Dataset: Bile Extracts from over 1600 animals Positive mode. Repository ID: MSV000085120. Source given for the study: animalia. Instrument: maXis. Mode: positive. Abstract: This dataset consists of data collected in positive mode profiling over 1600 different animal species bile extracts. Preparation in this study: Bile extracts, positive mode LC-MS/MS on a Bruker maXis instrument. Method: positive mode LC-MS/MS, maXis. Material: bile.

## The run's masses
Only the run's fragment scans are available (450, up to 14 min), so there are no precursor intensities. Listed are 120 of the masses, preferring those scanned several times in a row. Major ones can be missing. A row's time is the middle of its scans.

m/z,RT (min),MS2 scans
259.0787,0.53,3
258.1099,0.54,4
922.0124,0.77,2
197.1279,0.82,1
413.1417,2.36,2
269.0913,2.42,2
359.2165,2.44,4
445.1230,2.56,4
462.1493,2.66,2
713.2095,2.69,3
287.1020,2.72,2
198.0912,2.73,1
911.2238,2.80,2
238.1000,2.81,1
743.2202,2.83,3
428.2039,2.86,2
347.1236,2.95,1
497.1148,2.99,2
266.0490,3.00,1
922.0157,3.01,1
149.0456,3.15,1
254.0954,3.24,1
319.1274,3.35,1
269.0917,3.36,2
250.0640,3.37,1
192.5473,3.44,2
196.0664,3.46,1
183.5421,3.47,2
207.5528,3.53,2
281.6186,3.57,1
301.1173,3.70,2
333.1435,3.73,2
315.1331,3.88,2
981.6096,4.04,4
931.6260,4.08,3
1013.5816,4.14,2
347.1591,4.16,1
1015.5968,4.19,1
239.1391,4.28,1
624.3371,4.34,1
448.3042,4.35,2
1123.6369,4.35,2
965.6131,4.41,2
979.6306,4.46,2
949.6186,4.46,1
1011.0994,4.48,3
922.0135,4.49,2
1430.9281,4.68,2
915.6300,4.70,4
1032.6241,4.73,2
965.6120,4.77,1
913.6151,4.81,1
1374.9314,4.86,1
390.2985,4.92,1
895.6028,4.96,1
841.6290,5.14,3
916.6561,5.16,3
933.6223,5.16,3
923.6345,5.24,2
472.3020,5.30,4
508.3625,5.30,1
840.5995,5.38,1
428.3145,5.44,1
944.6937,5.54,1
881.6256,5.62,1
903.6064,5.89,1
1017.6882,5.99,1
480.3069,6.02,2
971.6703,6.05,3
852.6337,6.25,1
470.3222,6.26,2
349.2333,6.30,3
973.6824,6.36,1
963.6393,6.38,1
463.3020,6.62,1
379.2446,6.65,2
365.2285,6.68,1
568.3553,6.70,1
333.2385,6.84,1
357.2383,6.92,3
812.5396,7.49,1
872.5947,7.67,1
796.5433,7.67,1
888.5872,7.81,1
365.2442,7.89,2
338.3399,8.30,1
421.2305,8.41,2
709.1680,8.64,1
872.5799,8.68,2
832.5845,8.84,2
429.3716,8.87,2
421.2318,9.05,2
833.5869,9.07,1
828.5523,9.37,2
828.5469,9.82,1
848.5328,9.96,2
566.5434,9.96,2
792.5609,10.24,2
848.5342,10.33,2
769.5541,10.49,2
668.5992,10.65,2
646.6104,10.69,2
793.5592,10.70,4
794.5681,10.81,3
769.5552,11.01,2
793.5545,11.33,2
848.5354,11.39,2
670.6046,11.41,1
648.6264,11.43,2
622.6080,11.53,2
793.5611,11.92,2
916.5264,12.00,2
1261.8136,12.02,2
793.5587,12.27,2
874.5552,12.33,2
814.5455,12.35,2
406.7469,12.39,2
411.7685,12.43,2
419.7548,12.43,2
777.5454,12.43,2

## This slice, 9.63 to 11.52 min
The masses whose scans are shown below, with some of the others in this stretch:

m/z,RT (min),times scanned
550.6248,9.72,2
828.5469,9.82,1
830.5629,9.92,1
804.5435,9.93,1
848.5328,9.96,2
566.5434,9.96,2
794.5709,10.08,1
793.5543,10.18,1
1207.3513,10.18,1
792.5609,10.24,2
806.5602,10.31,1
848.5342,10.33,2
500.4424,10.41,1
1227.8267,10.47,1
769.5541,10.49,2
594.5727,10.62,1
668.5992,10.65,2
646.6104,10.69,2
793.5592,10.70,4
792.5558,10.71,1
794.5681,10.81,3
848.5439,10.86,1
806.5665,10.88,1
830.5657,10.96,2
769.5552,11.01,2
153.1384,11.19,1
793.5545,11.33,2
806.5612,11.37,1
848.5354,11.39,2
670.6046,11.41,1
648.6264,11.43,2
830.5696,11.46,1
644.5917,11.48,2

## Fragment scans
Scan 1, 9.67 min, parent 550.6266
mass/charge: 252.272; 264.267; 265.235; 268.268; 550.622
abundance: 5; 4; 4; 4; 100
Ion formula probably C38H80N+.

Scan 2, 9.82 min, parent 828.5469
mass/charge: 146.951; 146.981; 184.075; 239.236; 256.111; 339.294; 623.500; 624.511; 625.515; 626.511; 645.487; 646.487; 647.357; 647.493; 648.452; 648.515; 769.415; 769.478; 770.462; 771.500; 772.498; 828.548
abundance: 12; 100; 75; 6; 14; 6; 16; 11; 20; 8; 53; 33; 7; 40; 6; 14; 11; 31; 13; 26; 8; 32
Ion formula C46H80NNaO8P+; adduct and structure open. This scan alone may not settle the call.
Assigned peaks:
  146.981: C2H5NaO4P+
  239.236: C16H31O+
  769.478: C43H71NaO8P+ loss of C3H9N
  771.500: C43H73NaO8P+ loss of C3H7N
  828.548: precursor

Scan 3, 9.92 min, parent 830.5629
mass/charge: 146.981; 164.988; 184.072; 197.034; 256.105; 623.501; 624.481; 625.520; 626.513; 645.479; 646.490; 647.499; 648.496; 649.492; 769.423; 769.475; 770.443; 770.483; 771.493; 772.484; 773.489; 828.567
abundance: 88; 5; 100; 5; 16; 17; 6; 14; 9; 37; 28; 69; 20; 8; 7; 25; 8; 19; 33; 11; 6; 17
Ion formula C46H82NNaO8P+; adduct and structure open.
Assigned peaks:
  146.981: C2H5NaO4P+
  197.034: C7H11NaO3P+
  256.105: C10H20NNaO3P+
  771.493: C43H73NaO8P+ loss of C3H9N
  772.484: C42H72NNaO8P+ loss of C4H10

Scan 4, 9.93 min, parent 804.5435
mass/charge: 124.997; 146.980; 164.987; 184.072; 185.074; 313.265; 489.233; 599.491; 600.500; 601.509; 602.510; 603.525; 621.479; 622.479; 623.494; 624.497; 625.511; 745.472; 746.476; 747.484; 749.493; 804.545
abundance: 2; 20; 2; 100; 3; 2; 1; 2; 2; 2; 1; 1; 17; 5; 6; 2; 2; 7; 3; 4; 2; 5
Ion formula C44H80NNaO8P+; adduct and structure open. Class: Glycerophospholipids.
Assigned peaks:
  146.980: C2H5NaO4P+
  745.472: C41H71NaO8P+ loss of C3H9N
  804.545: precursor

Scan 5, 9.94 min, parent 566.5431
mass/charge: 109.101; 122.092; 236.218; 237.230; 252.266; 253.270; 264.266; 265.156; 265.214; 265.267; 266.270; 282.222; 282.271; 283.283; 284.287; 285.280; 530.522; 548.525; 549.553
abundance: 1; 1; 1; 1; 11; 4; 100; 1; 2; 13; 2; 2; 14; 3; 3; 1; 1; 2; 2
Tentatively the lipid Cer 36:1;O2 (C36H71NO3, [M+H]+). This scan alone may not settle the call.
Assigned peaks:
  264.266: C18H34N+

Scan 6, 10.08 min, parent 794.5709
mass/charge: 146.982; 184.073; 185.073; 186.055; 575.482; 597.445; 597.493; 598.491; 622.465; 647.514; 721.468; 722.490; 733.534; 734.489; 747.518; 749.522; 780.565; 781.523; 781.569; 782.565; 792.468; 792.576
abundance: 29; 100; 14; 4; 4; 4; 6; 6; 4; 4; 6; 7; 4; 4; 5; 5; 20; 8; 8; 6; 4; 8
Ion formula probably C45H81NO8P+.
Assigned peaks:
  186.055: C11H8NO2+
  598.491: C35H69NO4P+
  647.514: C40H72O4P+

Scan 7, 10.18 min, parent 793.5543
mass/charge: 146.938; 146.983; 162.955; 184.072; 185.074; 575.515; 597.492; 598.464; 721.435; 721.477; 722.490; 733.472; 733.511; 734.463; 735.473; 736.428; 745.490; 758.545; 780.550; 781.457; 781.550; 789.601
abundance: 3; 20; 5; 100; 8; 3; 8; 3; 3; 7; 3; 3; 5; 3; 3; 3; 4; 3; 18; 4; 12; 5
Ion formula probably C45H79NO8P+.

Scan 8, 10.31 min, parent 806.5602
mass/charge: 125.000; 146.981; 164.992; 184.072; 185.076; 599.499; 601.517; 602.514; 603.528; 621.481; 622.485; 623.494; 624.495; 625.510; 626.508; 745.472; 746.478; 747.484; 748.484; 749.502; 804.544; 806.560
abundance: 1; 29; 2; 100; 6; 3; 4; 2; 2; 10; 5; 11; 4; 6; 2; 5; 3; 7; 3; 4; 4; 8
C46H81NO8P+; most likely C46H80NO8P as [M+H]+. No structure assigned. This scan alone may not settle the call.

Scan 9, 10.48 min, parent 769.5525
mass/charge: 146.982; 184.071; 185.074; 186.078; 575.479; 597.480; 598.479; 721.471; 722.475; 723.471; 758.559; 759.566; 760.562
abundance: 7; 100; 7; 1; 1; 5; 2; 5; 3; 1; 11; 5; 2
Ion formula probably C43H79NO8P+. The selected precursor is its M+1 isotope peak.

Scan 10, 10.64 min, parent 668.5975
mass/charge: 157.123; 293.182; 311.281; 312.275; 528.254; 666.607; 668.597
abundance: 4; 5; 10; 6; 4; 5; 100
Ion formula probably C44H78NO3+. This scan alone may not settle the call.

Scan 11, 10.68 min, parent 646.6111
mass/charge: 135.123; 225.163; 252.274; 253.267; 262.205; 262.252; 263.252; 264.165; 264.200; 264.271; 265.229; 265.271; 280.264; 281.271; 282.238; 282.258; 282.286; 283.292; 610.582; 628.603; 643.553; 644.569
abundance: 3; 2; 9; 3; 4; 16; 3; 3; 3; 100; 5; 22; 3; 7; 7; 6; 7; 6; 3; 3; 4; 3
Ion formula C42H80NO3+; adduct and structure open. This scan alone may not settle the call.

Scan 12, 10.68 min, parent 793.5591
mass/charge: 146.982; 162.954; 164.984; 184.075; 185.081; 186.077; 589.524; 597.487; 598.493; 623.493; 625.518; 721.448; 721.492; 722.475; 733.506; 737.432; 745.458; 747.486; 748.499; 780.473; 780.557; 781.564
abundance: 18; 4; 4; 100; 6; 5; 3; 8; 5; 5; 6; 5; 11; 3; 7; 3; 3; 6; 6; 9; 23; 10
Ion formula probably C45H79NO8P+.

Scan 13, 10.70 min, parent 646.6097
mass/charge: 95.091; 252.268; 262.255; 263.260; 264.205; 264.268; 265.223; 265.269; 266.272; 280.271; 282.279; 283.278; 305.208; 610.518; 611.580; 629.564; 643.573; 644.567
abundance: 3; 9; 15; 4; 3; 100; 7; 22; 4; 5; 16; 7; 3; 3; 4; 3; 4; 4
The fragments point to ceramide: Cer 18:1;O2/24:2, C42H79NO3, [M+H]+. Double-bond positions are not determined.
Assigned peaks:
  252.268: C17H34N+
  262.255: C18H32N+
  264.268: C18H34N+
  282.279: C18H36NO+

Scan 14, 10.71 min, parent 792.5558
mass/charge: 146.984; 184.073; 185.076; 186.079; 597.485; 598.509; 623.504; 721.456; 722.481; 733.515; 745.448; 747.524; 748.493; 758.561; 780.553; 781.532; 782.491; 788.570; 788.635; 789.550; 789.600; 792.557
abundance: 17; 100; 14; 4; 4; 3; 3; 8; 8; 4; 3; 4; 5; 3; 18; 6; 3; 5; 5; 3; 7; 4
Ion formula probably C45H79NO8P+.
Assigned peaks:
  146.984: C4H4O4P+
  722.481: C40H69NO8P+ loss of C5H10
  733.515: C43H74O7P+ loss of C2H5NO
  748.493: C42H71NO8P+ loss of C3H8
  792.557: precursor

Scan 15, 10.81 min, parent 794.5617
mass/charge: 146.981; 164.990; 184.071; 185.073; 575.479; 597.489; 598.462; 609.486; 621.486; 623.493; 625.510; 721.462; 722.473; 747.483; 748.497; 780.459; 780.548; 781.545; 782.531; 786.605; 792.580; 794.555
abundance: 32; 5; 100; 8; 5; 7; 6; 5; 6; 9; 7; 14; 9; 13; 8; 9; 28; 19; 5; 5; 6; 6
Ion formula probably C45H81NO8P+.
Assigned peaks:
  575.479: C33H68O5P+
  621.486: C34H70O7P+
  722.473: C40H69NO8P+ loss of C5H12
  780.548: C44H79NO8P+ loss of CH2

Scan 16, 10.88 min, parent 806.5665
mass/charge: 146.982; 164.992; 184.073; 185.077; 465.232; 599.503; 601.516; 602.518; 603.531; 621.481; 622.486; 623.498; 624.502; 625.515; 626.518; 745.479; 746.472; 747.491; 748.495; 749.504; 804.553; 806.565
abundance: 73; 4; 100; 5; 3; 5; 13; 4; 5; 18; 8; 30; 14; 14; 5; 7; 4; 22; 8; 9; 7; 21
C46H81NO8P+; most likely C46H80NO8P as [M+H]+. No structure assigned.
Assigned peaks:
  599.503: C39H67O4+
  601.516: C39H69O4+
  747.491: C43H72O8P+ loss of C3H9N
  749.504: C43H74O8P+ loss of C3H7N
  806.565: precursor

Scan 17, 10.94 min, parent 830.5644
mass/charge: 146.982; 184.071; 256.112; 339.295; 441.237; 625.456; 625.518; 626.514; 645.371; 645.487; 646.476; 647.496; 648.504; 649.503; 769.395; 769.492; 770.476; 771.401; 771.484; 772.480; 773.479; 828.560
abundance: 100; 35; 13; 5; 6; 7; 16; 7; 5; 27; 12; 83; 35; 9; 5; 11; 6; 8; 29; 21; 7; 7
Likely the lipid PC 38:5 (C46H82NO8P, [M+Na]+).
Assigned peaks:
  256.112: C19H14N+
  648.504: C37H72NNaO4P+
  772.480: C42H72NNaO8P+ loss of C4H10

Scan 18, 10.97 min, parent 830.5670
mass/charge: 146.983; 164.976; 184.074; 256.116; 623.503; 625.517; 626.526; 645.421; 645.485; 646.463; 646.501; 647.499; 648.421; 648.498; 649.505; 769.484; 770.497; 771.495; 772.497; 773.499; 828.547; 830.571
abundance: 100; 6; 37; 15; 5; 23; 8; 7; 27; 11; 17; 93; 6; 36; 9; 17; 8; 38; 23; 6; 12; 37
Lipid PC 38:5 (C46H82NO8P, [M+Na]+); chains and positions are not fixed.
Assigned peaks:
  771.495: C43H73NaO8P+ loss of C3H9N
  830.571: precursor

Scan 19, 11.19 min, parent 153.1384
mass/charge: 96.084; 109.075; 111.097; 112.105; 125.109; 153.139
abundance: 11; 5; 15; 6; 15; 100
Ion formula C9H17N2+; adduct and structure open. This scan alone may not settle the call.

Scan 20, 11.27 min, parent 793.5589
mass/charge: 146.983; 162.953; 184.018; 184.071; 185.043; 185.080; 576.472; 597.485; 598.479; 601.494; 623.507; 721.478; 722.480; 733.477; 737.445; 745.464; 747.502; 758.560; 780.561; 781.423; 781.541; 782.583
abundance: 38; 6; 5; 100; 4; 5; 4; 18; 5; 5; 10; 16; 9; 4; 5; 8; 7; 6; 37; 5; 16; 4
Ion formula probably C45H79NO8P+.

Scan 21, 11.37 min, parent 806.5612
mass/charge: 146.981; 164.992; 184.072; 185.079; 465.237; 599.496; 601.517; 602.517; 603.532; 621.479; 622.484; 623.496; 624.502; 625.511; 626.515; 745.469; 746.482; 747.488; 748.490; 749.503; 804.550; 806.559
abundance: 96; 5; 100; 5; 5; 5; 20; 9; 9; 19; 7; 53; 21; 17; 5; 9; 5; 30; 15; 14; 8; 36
Likely the lipid PC 38:6 (C46H80NO8P, [M+H]+). This scan alone may not settle the call.
Assigned peaks:
  465.237: C25H38O6P+
  601.517: C39H69O4+
  602.517: C38H68NO4+
  603.532: C39H71O4+
  621.479: C34H70O7P+
  747.488: C43H72O8P+ loss of C3H9N
  749.503: C43H74O8P+ loss of C3H7N
  806.559: precursor

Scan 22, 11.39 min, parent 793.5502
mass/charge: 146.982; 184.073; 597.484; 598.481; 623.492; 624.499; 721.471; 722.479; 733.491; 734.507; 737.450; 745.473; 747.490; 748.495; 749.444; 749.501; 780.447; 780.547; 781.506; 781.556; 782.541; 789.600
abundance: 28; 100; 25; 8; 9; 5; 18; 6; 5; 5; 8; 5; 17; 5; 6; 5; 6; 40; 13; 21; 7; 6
Ion formula probably C45H79NO8P+.

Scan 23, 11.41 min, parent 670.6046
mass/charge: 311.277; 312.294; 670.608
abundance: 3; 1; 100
Ion formula probably C44H80NO3+. This scan alone may not settle the call.

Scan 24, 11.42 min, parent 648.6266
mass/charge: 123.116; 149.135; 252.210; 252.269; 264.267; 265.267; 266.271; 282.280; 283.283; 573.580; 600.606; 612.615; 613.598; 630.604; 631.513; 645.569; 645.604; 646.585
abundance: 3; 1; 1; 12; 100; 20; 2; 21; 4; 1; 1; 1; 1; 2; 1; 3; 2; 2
The fragments point to ceramide: Cer 18:1;O2/24:1, C42H81NO3, [M+H]+.
Assigned peaks:
  252.269: C17H34N+
  264.267: C18H34N+
  282.280: C18H36NO+

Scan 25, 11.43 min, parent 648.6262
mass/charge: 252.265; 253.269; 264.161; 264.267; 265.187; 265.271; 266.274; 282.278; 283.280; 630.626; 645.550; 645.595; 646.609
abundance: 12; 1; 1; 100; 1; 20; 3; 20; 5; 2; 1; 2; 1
[M+H]+ of Cer 18:1;O2/24:1, C42H81NO3 (rule-based lipid annotation).
Assigned peaks:
  264.267: C18H34N+
  282.278: C18H36NO+

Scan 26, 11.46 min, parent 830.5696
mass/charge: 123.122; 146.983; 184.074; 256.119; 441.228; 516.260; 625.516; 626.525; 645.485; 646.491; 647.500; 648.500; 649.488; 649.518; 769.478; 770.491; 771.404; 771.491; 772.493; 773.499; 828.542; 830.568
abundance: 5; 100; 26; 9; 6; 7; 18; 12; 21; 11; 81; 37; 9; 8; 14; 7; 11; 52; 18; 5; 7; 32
Lipid PC 38:5 (C46H82NO8P, [M+Na]+); chains and positions are not fixed.
Assigned peaks:
  256.119: C12H18NO5+
  771.491: C43H73NaO8P+ loss of C3H9N
  830.568: precursor

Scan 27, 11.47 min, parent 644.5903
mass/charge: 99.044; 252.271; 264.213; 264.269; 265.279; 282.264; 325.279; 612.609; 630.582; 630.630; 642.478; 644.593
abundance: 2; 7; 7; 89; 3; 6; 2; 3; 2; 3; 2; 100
Tentatively the lipid Cer 40:1;O2 (C40H79NO3, [M+Na]+).
Assigned peaks:
  264.269: C18H34N+
  644.593: precursor

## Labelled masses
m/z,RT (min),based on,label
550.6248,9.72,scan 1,tentatively C38H80N+
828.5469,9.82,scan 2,probably C46H80NNaO8P+
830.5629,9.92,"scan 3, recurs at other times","C46H82NNaO8P+ (perhaps background, or a peak's tail)"
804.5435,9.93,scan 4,C44H80NNaO8P+
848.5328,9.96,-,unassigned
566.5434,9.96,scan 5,"tentatively Cer 36:1;O2, C36H71NO3 [M+H]+"
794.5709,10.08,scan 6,tentatively C45H81NO8P+
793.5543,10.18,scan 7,perhaps an isotope peak of C45H79NO8P+
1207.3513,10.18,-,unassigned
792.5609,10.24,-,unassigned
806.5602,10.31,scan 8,probably C46H80NO8P [M+H]+
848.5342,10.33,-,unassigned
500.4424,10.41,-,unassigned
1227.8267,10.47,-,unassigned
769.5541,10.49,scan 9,perhaps an isotope peak of C43H79NO8P+
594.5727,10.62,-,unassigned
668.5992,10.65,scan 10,tentatively C44H78NO3+
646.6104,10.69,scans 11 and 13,"Cer 18:1;O2/24:2, C42H79NO3 [M+H]+"
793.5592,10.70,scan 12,perhaps an isotope peak of C45H79NO8P+
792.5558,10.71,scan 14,tentatively C45H79NO8P+
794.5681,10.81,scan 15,tentatively C45H81NO8P+
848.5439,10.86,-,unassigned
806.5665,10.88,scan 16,probably C46H80NO8P [M+H]+
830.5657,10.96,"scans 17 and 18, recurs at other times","likely PC 38:5, C46H82NO8P [M+Na]+ (perhaps background, or a peak's tail)"
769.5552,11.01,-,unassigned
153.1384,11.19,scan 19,probably C9H17N2+
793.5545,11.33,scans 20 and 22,perhaps an isotope peak of C45H79NO8P+
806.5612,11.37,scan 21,"likely PC 38:6, C46H80NO8P [M+H]+"
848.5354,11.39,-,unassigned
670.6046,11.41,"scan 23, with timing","tentatively C44H80NO3+, though it may just be [M+Na]+ of the molecule that gives 648.6264 (Cer 18:1;O2/24:1)"
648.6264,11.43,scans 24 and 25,"Cer 18:1;O2/24:1, C42H81NO3 [M+H]+"
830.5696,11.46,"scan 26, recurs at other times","PC 38:5, C46H82NO8P [M+Na]+ (perhaps background, or a peak's tail)"
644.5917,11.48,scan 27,"tentatively Cer 40:1;O2, C40H79NO3 [M+Na]+"